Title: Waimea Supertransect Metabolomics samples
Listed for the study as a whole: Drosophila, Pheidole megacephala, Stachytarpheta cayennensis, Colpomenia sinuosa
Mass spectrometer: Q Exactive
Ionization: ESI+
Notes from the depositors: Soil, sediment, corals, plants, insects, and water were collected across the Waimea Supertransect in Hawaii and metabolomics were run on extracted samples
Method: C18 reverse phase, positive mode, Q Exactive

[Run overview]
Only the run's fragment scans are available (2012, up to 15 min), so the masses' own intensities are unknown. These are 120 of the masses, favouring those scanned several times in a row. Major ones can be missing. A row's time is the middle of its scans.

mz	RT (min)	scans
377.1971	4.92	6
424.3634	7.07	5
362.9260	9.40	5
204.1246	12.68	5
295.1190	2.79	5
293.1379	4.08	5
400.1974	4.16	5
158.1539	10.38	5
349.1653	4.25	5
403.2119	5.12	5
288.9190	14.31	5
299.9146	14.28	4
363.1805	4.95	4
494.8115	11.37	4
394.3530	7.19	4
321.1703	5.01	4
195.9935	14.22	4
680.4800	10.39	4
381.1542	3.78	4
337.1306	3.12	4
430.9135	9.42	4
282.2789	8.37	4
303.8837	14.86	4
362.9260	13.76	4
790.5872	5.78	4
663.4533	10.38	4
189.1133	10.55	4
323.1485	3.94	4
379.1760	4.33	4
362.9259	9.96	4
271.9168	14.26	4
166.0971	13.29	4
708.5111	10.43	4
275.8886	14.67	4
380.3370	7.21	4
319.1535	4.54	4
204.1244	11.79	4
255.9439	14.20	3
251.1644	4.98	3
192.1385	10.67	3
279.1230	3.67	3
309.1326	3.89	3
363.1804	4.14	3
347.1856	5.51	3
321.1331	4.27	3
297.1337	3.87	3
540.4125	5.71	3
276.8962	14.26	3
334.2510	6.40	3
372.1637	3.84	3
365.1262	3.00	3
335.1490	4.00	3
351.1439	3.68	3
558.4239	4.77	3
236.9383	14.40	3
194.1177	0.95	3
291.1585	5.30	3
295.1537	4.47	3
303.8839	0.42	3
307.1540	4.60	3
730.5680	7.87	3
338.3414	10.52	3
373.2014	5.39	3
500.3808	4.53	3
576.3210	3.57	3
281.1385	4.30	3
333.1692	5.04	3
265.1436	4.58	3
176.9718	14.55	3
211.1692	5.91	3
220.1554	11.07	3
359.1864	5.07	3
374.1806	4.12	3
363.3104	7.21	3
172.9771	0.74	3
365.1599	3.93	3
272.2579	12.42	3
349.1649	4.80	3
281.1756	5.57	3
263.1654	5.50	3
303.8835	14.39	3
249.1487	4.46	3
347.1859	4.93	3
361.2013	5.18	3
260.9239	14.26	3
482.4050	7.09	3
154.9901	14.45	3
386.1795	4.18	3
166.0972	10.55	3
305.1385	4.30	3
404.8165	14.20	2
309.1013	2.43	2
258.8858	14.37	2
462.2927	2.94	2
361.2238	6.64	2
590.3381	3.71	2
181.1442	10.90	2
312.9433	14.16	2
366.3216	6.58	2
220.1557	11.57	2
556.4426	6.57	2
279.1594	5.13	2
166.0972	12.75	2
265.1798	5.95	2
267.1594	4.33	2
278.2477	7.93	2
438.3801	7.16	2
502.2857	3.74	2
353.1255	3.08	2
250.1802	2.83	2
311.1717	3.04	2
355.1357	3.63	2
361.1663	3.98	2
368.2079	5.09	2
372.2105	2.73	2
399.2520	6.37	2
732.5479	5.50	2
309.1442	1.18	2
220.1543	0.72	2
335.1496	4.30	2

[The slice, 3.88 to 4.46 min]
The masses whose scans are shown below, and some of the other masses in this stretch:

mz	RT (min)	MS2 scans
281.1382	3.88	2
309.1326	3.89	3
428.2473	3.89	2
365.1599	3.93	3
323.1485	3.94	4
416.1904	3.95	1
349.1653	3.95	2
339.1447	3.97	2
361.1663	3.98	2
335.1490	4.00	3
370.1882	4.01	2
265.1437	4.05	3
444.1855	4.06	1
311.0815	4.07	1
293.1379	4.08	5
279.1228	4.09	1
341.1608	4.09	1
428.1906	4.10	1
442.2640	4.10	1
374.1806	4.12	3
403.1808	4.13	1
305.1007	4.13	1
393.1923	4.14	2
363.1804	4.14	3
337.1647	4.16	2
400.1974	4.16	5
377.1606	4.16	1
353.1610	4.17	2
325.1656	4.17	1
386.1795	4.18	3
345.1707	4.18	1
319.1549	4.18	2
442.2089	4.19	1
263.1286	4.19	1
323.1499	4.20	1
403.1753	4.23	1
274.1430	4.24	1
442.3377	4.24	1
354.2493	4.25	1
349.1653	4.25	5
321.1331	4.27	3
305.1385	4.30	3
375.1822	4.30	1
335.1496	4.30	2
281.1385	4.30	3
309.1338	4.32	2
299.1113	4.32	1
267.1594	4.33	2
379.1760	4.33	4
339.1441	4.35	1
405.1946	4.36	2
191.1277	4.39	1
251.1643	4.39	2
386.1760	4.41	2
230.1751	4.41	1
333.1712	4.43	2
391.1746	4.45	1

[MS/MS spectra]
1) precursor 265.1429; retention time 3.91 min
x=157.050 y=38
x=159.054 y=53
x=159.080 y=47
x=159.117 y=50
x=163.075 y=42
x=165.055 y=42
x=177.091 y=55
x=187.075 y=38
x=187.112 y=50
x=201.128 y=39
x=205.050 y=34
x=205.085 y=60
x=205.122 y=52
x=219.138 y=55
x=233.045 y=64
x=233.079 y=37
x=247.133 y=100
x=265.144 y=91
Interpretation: Likely formula C15H20O4 ([M+H]+, ion C15H21O4+). (p = 0.85).
Assigned peaks:
265.144 C15H21O4+ (precursor)
247.133 C15H19O3+
219.138 C14H19O2+
205.122 C13H17O2+
205.085 C12H13O3+
201.128 C14H17O+
187.112 C13H15O+
187.075 C12H11O2+
177.091 C11H13O2+
165.055 C9H9O3+
163.075 C10H11O2+
159.117 C12H15+
159.080 C11H11O+
157.050 C7H9O4+
Candidates for C15H22O5 [M+H-H2O]+, with the chance of each:
12% artemisinin, CC1CCC2C(C)C(=O)OC3OC4(C)CCC1C32OO4
88% something else

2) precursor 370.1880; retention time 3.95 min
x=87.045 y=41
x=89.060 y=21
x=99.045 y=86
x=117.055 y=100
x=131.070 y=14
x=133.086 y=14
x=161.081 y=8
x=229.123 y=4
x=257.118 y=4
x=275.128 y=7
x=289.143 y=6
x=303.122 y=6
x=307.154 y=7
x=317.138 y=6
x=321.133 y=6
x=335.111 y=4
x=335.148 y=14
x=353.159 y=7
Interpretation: Likely formula C18H24O7 ([M+NH4]+, ion C18H28NO7+). This scan alone may not settle the call. (p = 0.78).
Assigned peaks:
353.159 C18H25O7+
335.148 C18H23O6+
321.133 C17H21O6+
317.138 C18H21O5+
307.154 C17H23O5+
303.122 C17H19O5+
289.143 C17H21O4+
275.128 C16H19O4+
257.118 C16H17O3+
161.081 C7H13O4+
133.086 C6H13O3+
131.070 C6H11O3+
117.055 C5H9O3+
99.045 C5H7O2+
89.060 C4H9O2+
87.045 C4H7O2+

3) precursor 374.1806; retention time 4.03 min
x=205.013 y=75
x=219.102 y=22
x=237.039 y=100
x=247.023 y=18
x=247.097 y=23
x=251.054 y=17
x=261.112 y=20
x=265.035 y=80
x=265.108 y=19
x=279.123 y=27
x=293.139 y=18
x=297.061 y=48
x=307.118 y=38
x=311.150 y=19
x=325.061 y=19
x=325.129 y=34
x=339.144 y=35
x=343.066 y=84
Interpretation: Likely formula C17H24O8 ([M+NH4]+, ion C17H28NO8+). (p = 0.97).
Assigned peaks:
339.144 C17H23O7+
325.129 C16H21O7+
311.150 C16H23O6+
307.118 C16H19O6+
293.139 C16H21O5+
279.123 C15H19O5+
265.108 C14H17O5+
261.112 C15H17O4+
247.097 C14H15O4+

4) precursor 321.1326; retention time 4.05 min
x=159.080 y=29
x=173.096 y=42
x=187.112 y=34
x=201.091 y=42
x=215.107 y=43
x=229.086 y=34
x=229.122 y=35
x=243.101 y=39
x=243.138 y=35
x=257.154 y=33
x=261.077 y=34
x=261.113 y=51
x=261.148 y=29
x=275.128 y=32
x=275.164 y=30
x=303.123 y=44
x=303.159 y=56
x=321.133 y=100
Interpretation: Composition C17H21O6+; not identified further. (p = 1.00).
Assigned peaks:
321.133 C17H21O6+ (precursor)
303.123 C17H19O5+
275.128 C16H19O4+
261.113 C15H17O4+
261.077 C14H13O5+
243.138 C16H19O2+
243.101 C15H15O3+
229.122 C15H17O2+
229.086 C14H13O3+
215.107 C14H15O2+
201.091 C13H13O2+
187.112 C13H15O+
173.096 C12H13O+
159.080 C11H11O+

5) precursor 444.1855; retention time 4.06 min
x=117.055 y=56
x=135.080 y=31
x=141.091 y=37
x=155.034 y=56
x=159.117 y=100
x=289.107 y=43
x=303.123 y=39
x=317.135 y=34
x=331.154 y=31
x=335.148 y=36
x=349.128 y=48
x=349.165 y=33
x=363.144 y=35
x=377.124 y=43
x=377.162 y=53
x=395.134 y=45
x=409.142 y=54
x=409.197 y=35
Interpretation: Fragments with one fitting formula: 159.117 C12H15+, 117.055 C5H9O3+.

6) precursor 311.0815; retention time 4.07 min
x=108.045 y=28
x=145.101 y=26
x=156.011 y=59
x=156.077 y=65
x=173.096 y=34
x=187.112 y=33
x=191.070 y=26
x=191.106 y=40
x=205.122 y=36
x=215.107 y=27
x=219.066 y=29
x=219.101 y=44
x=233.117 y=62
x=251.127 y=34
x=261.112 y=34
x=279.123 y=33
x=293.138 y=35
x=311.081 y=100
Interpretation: [M+H]+ of C12H14N4O4S; best candidate, uncertain: Sulfadimethoxine, COc1cc(NS(=O)(=O)c2ccc(N)cc2)nc(OC)n1. (p = 0.57).
Assigned peaks:
311.081 C12H15N4O4S+ (precursor)
233.117 C12H15N3O2+•
219.101 C11H13N3O2+•
215.107 C12H13N3O+•
205.122 C11H15N3O+•
191.106 C10H13N3O+•
187.112 C11H13N3+•
173.096 C10H11N3+•
156.077 C6H10N3O2+
156.011 C6H6NO2S+
108.045 C6H6NO+
Candidates for C12H14N4O4S [M+H]+, with the chance of each:
57% Sulfadimethoxine, COc1cc(NS(=O)(=O)c2ccc(N)cc2)nc(OC)n1
43% something else

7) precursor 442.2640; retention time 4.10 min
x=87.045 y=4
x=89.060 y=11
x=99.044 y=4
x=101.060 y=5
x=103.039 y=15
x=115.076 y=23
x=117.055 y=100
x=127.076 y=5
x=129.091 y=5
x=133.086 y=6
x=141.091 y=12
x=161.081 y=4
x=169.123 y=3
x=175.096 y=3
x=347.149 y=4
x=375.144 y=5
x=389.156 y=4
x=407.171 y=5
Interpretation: Likely formula C19H36O10 ([M+NH4]+, ion C19H40NO10+). (p = 0.87).
Assigned peaks:
161.081 C7H13O4+
141.091 C8H13O2+
133.086 C6H13O3+
129.091 C7H13O2+
127.076 C7H11O2+
117.055 C5H9O3+
115.076 C6H11O2+
103.039 C4H7O3+
101.060 C5H9O2+
89.060 C4H9O2+

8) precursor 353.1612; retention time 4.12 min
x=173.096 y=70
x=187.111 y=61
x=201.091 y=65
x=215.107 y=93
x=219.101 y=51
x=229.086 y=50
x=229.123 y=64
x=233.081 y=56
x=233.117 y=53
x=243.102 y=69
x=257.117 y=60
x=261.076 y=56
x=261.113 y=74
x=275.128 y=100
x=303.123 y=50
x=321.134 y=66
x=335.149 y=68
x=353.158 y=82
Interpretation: Likely formula C18H24O7 ([M+H]+, ion C18H25O7+). (p = 0.87).
Assigned peaks:
353.158 C18H25O7+ (precursor)
335.149 C18H23O6+
321.134 C17H21O6+
303.123 C17H19O5+
275.128 C16H19O4+
261.113 C15H17O4+
257.117 C16H17O3+
243.102 C15H15O3+
233.117 C14H17O3+
233.081 C13H13O4+
229.123 C15H17O2+
219.101 C13H15O3+
215.107 C14H15O2+
201.091 C13H13O2+
187.111 C13H15O+
173.096 C12H13O+

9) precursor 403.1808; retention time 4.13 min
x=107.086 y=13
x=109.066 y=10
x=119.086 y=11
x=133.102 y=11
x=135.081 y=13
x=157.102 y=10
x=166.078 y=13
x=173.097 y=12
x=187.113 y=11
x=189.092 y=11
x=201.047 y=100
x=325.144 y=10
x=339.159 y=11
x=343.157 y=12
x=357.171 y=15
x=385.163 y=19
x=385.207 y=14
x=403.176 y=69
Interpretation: Fragments with one fitting formula: 157.102 C12H13+, 135.081 C9H11O+, 133.102 C10H13+, 119.086 C9H11+, 109.066 C7H9O+, 107.086 C8H11+.

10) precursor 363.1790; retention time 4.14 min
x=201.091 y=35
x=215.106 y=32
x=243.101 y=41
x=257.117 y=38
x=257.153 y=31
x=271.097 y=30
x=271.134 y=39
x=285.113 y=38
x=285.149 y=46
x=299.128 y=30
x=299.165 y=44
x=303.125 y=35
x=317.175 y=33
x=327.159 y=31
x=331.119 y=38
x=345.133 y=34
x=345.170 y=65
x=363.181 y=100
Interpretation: Likely formula C20H26O6 ([M+H]+, ion C20H27O6+). (p = 0.85).
Assigned peaks:
363.181 C20H27O6+ (precursor)
345.170 C20H25O5+
327.159 C20H23O4+
317.175 C19H25O4+
303.125 C17H19O5+
299.165 C19H23O3+
299.128 C18H19O4+
285.149 C18H21O3+
285.113 C17H17O4+
271.134 C17H19O3+
257.153 C17H21O2+
257.117 C16H17O3+
243.101 C15H15O3+
201.091 C13H13O2+

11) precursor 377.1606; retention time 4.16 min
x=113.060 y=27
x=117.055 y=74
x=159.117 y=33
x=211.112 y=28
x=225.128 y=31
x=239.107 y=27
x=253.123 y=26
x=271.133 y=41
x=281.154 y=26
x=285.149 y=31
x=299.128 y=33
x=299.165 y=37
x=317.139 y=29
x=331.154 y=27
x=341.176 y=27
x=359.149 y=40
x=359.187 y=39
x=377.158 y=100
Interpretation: Tentative formulas, best first: C20H25O7+ 0.81. If right, neutral C20H24O7, [M+H]+. Under C20H25O7+: assigned ions: 359.149 C20H23O6+, 331.154 C19H23O5+, 317.139 C18H21O5+, 299.165 C19H23O3+, 299.128 C18H19O4+, 285.149 C18H21O3+, 281.154 C19H21O2+, 271.133 C17H19O3+, 253.123 C17H17O2+, 239.107 C16H15O2+, 225.128 C16H17O+, 211.112 C15H15O+, 159.117 C12H15+, 117.055 C5H9O3+, 113.060 C6H9O2+. Precursor loses C2H4O2 to 317.139.

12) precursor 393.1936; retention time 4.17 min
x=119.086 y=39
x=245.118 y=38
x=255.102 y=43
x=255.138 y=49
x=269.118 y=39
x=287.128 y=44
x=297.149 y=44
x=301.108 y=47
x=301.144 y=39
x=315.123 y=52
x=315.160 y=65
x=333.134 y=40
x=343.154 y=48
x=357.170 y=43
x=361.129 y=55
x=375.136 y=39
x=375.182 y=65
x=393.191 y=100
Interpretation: Likely formula C21H28O7 ([M+H]+, ion C21H29O7+). (p = 0.85).
Assigned peaks:
393.191 C21H29O7+ (precursor)
375.182 C21H27O6+
357.170 C21H25O5+
343.154 C20H23O5+
333.134 C18H21O6+
315.160 C19H23O4+
315.123 C18H19O5+
301.144 C18H21O4+
297.149 C19H21O3+
287.128 C17H19O4+
255.138 C17H19O2+
245.118 C15H17O3+
119.086 C9H11+

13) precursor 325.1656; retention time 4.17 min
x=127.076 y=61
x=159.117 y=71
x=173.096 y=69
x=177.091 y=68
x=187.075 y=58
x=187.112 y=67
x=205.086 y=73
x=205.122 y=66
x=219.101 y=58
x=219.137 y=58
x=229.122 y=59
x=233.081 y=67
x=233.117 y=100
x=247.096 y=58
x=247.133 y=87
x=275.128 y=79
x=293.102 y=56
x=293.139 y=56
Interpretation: Likely formula C17H24O6 ([M+H]+, ion C17H25O6+). (p = 0.75).
Assigned peaks:
293.139 C16H21O5+
275.128 C16H19O4+
247.133 C15H19O3+
247.096 C14H15O4+
233.117 C14H17O3+
229.122 C15H17O2+
219.137 C14H19O2+
219.101 C13H15O3+
205.122 C13H17O2+
205.086 C12H13O3+
187.112 C13H15O+
177.091 C11H13O2+
173.096 C12H13O+
159.117 C12H15+
127.076 C7H11O2+

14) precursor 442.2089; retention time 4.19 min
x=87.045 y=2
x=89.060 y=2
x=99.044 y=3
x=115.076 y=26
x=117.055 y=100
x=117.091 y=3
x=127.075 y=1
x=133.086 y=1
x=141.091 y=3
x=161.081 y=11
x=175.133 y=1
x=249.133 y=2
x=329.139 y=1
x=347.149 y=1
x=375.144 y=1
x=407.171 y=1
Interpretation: Likely formula C21H28O9 ([M+NH4]+, ion C21H32NO9+). This scan alone may not settle the call. (p = 0.81).
Assigned peaks:
161.081 C7H13O4+
117.055 C5H9O3+
115.076 C6H11O2+

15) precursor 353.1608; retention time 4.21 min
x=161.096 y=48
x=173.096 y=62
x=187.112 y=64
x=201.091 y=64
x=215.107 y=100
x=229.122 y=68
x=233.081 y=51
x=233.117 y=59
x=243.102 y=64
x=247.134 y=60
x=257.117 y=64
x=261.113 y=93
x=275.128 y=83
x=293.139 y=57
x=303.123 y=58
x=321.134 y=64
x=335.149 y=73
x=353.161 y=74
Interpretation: Likely formula C18H24O7 ([M+H]+, ion C18H25O7+). (p = 0.88).
Assigned peaks:
353.161 C18H25O7+ (precursor)
335.149 C18H23O6+
321.134 C17H21O6+
303.123 C17H19O5+
293.139 C16H21O5+
275.128 C16H19O4+
261.113 C15H17O4+
257.117 C16H17O3+
247.134 C15H19O3+
243.102 C15H15O3+
233.117 C14H17O3+
233.081 C13H13O4+
229.122 C15H17O2+
215.107 C14H15O2+
201.091 C13H13O2+
187.112 C13H15O+
173.096 C12H13O+
161.096 C11H13O+

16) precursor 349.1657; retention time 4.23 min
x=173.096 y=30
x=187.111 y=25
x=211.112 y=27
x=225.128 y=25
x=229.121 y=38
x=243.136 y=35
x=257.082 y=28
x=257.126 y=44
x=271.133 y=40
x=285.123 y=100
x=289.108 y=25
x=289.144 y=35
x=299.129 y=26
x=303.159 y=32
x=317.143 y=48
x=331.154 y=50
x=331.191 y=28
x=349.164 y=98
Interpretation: Likely formula C19H24O6 ([M+H]+, ion C19H25O6+). (p = 0.76).
Assigned peaks:
349.164 C19H25O6+ (precursor)
331.154 C19H23O5+
303.159 C18H23O4+
299.129 C18H19O4+
289.144 C17H21O4+
289.108 C16H17O5+
271.133 C17H19O3+
225.128 C16H17O+
211.112 C15H15O+
187.111 C13H15O+
173.096 C12H13O+

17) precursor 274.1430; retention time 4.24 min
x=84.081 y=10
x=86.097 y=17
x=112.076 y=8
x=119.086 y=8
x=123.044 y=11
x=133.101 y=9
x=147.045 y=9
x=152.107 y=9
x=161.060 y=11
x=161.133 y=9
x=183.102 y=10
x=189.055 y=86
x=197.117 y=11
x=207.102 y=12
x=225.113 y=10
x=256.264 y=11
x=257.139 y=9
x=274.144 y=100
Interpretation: Ion formula probably C16H20NO3+. (p = 0.84).
Assigned peaks:
274.144 C16H20NO3+ (precursor)
207.102 C12H15O3+
197.117 C11H17O3+
189.055 C11H9O3+
183.102 C10H15O3+
161.133 C12H17+
161.060 C10H9O2+
152.107 C9H14NO+
147.045 C9H7O2+
133.101 C10H13+
123.044 C7H7O2+
119.086 C9H11+
112.076 C6H10NO+
86.097 C5H12N+
84.081 C5H10N+

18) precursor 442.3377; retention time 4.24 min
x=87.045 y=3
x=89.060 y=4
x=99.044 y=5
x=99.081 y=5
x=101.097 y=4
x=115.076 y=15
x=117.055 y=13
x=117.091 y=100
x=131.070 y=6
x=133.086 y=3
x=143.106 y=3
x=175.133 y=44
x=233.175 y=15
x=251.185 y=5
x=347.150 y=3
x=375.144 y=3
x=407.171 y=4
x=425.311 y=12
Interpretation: [M+NH4]+ of C21H44O8; best candidate, uncertain: PPG (7), CC(O)COC(C)COC(C)COC(C)COC(C)COC(C)COC(C)CO. (p = 0.65). Likely class: Organooxygen compounds.
Assigned peaks:
425.311 C21H45O8+
251.185 C12H27O5+
233.175 C12H25O4+
175.133 C9H19O3+
131.070 C6H11O3+
117.091 C6H13O2+
117.055 C5H9O3+
115.076 C6H11O2+
99.081 C6H11O+
99.044 C5H7O2+
89.060 C4H9O2+
Candidates for C21H44O8 [M+NH4]+, with the chance of each:
65% PPG (7), CC(O)COC(C)COC(C)COC(C)COC(C)COC(C)COC(C)CO
4% CC(O)COCC(C)OCC(C)OCC(C)OCC(C)OCC(C)OCC(C)O
31% something else

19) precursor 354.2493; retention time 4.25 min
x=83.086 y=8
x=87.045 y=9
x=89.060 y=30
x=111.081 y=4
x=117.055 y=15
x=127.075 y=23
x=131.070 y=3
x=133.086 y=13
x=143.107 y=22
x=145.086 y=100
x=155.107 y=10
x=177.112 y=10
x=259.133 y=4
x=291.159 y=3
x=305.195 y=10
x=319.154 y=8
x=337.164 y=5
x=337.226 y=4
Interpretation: Ion formula probably C16H36NO7+. The call may need more than this one scan. (p = 0.59).
Assigned peaks:
305.195 C15H29O6+
177.112 C8H17O4+
155.107 C9H15O2+
145.086 C7H13O3+
143.107 C8H15O2+
133.086 C6H13O3+
127.075 C7H11O2+
117.055 C5H9O3+
89.060 C4H9O2+
87.045 C4H7O2+
83.086 C6H11+

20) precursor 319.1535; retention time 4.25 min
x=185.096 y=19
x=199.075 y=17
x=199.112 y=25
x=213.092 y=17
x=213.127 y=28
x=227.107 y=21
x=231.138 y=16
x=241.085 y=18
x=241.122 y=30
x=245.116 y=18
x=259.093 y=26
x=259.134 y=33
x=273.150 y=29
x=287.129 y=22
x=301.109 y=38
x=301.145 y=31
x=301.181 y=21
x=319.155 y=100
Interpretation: Composition C18H23O5+; not identified further. (p = 1.00).
Assigned peaks:
319.155 C18H23O5+ (precursor)
301.145 C18H21O4+
287.129 C17H19O4+
273.150 C17H21O3+
259.134 C16H19O3+
241.122 C16H17O2+
241.085 C15H13O3+
231.138 C15H19O2+
227.107 C15H15O2+
213.127 C15H17O+
213.092 C14H13O2+
199.112 C14H15O+
199.075 C13H11O2+
185.096 C13H13O+

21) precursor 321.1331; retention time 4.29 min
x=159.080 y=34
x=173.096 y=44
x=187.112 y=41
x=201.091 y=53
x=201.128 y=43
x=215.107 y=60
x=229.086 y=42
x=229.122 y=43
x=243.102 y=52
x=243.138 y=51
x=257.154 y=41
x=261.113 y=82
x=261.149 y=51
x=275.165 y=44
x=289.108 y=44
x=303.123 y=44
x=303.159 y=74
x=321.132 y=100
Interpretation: Likely formula C17H20O6 ([M+H]+, ion C17H21O6+). This scan alone may not settle the call. (p = 0.83).
Assigned peaks:
321.132 C17H21O6+ (precursor)
303.123 C17H19O5+
289.108 C16H17O5+
261.113 C15H17O4+
243.138 C16H19O2+
243.102 C15H15O3+
229.122 C15H17O2+
229.086 C14H13O3+
215.107 C14H15O2+
201.128 C14H17O+
201.091 C13H13O2+
187.112 C13H15O+
173.096 C12H13O+
159.080 C11H11O+

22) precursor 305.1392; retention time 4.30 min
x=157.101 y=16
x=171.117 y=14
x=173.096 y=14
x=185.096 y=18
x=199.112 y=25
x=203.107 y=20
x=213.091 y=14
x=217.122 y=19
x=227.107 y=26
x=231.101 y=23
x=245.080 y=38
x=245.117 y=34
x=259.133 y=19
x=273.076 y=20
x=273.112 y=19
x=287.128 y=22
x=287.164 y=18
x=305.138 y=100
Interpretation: Composition C17H21O5+; not identified further. (p = 0.94).
Assigned peaks:
305.138 C17H21O5+ (precursor)
287.128 C17H19O4+
273.112 C16H17O4+
259.133 C16H19O3+
245.117 C15H17O3+
231.101 C14H15O3+
227.107 C15H15O2+
217.122 C14H17O2+
213.091 C14H13O2+
203.107 C13H15O2+
199.112 C14H15O+
185.096 C13H13O+
173.096 C12H13O+
171.117 C13H15+
157.101 C12H13+

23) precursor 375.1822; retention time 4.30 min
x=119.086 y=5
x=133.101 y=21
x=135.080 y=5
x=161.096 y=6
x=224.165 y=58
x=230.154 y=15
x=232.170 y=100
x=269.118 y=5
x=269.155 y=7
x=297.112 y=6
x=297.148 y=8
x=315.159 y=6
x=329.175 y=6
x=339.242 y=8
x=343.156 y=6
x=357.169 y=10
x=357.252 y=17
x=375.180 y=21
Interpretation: Likely formula C21H26O6 ([M+H]+, ion C21H27O6+). Some main peaks are unassigned, so the spectrum may be mixed.

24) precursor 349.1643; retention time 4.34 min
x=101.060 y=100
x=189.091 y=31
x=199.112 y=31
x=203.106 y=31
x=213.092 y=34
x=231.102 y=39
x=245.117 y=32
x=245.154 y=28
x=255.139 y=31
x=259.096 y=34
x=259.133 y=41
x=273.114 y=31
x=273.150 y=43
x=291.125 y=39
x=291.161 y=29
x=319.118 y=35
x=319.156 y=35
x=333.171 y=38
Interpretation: Composition C19H25O6+; not identified further. This scan alone may not settle the call. (p = 0.96).
Assigned peaks:
319.156 C18H23O5+
319.118 C17H19O6+
291.161 C17H23O4+
291.125 C16H19O5+
273.150 C17H21O3+
273.114 C16H17O4+
259.133 C16H19O3+
259.096 C15H15O4+
255.139 C17H19O2+
245.154 C16H21O2+
245.117 C15H17O3+
231.102 C14H15O3+
213.092 C14H13O2+
203.106 C13H15O2+
199.112 C14H15O+
189.091 C12H13O2+
101.060 C5H9O2+

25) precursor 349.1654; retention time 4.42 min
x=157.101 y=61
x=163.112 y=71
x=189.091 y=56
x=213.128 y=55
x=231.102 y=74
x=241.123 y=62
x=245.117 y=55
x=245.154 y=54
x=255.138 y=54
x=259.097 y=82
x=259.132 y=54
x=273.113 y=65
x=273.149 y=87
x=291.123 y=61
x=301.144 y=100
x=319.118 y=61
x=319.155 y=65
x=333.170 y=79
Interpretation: Ion formula probably C19H25O6+. (p = 0.79).
Assigned peaks:
319.155 C18H23O5+
319.118 C17H19O6+
301.144 C18H21O4+
291.123 C16H19O5+
273.149 C17H21O3+
273.113 C16H17O4+
259.097 C15H15O4+
255.138 C17H19O2+
245.154 C16H21O2+
245.117 C15H17O3+
241.123 C16H17O2+
231.102 C14H15O3+
213.128 C15H17O+
189.091 C12H13O2+
163.112 C11H15O+
157.101 C12H13+

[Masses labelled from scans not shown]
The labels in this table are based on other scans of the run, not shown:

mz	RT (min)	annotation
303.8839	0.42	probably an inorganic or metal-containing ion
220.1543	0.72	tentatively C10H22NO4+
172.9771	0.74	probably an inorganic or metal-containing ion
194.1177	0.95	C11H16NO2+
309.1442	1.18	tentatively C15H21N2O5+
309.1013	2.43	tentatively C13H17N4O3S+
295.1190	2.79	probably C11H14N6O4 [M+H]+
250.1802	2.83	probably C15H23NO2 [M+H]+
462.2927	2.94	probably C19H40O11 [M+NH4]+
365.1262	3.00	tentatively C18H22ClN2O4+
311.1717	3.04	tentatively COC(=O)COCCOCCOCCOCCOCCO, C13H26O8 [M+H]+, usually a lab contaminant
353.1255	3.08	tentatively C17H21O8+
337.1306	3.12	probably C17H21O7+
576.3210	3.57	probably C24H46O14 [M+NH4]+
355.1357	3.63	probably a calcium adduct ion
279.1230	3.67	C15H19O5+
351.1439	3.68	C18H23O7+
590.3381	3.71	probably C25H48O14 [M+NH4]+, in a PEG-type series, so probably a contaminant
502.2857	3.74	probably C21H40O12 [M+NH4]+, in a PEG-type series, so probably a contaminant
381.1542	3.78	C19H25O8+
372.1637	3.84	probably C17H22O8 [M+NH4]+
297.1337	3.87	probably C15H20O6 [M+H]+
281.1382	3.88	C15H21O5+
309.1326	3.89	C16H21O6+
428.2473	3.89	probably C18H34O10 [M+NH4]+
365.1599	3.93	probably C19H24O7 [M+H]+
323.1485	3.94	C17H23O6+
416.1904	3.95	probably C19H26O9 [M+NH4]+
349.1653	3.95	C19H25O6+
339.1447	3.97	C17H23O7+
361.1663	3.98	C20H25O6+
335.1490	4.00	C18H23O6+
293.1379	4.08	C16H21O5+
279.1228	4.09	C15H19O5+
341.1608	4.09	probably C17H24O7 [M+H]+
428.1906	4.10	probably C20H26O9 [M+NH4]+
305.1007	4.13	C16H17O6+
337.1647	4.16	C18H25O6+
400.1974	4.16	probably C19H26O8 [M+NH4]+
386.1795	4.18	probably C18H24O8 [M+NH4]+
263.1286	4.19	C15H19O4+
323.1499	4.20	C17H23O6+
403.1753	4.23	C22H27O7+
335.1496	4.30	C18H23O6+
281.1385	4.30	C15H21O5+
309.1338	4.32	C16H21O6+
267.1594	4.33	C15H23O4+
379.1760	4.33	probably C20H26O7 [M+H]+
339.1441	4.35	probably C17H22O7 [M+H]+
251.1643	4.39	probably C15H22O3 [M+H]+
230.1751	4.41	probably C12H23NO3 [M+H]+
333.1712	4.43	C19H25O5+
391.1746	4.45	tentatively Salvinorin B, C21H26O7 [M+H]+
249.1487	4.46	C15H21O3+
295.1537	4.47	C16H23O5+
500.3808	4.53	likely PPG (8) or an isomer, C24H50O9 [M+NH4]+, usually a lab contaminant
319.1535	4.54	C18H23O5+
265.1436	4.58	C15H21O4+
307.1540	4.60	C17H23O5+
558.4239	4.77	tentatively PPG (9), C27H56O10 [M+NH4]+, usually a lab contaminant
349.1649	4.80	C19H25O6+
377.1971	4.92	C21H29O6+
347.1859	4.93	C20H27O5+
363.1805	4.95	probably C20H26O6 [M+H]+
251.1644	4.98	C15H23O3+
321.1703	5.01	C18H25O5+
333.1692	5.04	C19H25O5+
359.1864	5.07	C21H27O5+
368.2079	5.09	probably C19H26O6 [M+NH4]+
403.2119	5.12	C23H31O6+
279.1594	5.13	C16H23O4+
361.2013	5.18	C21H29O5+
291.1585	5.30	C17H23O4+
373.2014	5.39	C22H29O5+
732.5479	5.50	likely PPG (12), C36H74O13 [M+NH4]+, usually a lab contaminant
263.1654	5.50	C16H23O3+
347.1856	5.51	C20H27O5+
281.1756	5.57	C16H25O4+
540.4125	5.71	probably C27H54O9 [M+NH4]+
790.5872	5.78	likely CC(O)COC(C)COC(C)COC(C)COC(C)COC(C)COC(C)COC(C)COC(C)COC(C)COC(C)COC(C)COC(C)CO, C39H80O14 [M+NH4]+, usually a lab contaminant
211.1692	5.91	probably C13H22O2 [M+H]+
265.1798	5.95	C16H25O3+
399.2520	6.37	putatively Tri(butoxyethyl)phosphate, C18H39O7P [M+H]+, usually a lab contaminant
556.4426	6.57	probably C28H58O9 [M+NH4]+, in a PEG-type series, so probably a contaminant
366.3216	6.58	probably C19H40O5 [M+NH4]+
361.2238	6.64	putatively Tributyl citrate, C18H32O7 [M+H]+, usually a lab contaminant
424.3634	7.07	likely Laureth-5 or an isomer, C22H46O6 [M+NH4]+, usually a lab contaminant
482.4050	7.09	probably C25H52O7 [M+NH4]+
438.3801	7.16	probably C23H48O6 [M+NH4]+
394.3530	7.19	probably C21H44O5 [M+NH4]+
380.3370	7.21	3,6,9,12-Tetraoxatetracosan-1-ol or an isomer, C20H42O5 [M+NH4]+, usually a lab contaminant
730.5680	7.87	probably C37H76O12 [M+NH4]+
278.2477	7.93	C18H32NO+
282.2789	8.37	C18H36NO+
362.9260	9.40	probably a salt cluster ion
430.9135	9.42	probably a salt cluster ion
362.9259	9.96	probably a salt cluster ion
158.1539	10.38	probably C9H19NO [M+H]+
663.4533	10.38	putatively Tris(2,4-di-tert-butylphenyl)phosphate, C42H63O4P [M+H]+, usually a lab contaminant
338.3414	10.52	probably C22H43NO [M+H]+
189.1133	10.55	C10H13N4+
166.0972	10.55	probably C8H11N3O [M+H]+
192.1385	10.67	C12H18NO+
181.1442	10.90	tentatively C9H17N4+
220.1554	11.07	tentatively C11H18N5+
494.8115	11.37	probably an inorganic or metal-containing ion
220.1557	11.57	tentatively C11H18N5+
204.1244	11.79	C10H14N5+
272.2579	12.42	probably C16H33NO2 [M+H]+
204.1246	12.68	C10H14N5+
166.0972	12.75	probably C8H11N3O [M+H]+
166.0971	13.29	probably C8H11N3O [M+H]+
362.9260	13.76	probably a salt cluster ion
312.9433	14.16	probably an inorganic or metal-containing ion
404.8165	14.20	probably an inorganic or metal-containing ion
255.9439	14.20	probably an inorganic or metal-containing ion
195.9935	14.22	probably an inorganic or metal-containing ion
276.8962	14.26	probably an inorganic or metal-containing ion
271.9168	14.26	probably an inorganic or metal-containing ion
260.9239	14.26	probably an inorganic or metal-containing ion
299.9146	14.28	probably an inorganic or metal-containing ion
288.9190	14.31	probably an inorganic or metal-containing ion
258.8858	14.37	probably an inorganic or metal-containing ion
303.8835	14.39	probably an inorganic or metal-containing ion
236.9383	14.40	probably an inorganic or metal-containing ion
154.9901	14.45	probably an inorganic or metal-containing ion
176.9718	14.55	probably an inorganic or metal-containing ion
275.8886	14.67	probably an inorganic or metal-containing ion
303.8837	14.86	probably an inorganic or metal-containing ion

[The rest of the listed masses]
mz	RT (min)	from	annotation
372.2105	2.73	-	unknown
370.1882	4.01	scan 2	probably C18H24O7 [M+NH4]+
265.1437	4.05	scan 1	probably C15H20O4 [M+H]+
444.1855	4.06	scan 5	unknown
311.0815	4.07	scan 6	tentatively Sulfadimethoxine, C12H14N4O4S [M+H]+, often an added standard
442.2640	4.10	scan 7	probably C19H36O10 [M+NH4]+
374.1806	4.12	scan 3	probably C17H24O8 [M+NH4]+
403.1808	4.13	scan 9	unknown
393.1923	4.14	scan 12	probably C21H28O7 [M+H]+
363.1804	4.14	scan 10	probably C20H26O6 [M+H]+
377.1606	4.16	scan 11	unknown
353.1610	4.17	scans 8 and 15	probably C18H24O7 [M+H]+
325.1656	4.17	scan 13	probably C17H24O6 [M+H]+
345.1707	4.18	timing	probably [M+H-H2O]+ of the molecule that gives 363.1804 (C20H26O6)
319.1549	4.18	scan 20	C18H23O5+
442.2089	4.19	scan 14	probably C21H28O9 [M+NH4]+
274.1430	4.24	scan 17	tentatively C16H20NO3+
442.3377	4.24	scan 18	tentatively PPG (7), C21H44O8 [M+NH4]+, usually a lab contaminant
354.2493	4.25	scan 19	tentatively C16H36NO7+
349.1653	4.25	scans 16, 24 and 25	probably C19H24O6 [M+H]+
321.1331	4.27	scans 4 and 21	probably C17H20O6 [M+H]+
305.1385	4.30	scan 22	C17H21O5+
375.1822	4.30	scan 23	probably C21H26O6 [M+H]+ (the spectrum may be mixed)
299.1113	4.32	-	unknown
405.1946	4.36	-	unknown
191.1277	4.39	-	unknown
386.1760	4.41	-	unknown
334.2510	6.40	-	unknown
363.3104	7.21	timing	probably [M+H]+ of the molecule that gives 380.3370 (3,6,9,12-Tetraoxatetracosan-1-ol or an isomer), usually a lab contaminant
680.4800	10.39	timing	probably [M+NH4]+ of the molecule that gives 663.4533 (putatively Tris(2,4-di-tert-butylphenyl)phosphate), usually a lab contaminant
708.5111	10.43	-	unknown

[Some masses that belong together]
- At 4.14 min, 2 masses probably come from one molecule, C20H26O6: 363.1804 [M+H]+ and 345.1707 [M+H-H2O]+.
- At 7.21 min, 2 masses probably come from one molecule, 3,6,9,12-Tetraoxatetracosan-1-ol or an isomer (C20H42O5), usually a lab contaminant: 380.3370 [M+NH4]+ and 363.3104 [M+H]+.
- At 10.38 min, 2 masses probably come from one molecule, putatively Tris(2,4-di-tert-butylphenyl)phosphate (C42H63O4P), usually a lab contaminant: 663.4533 [M+H]+ and 680.4800 [M+NH4]+.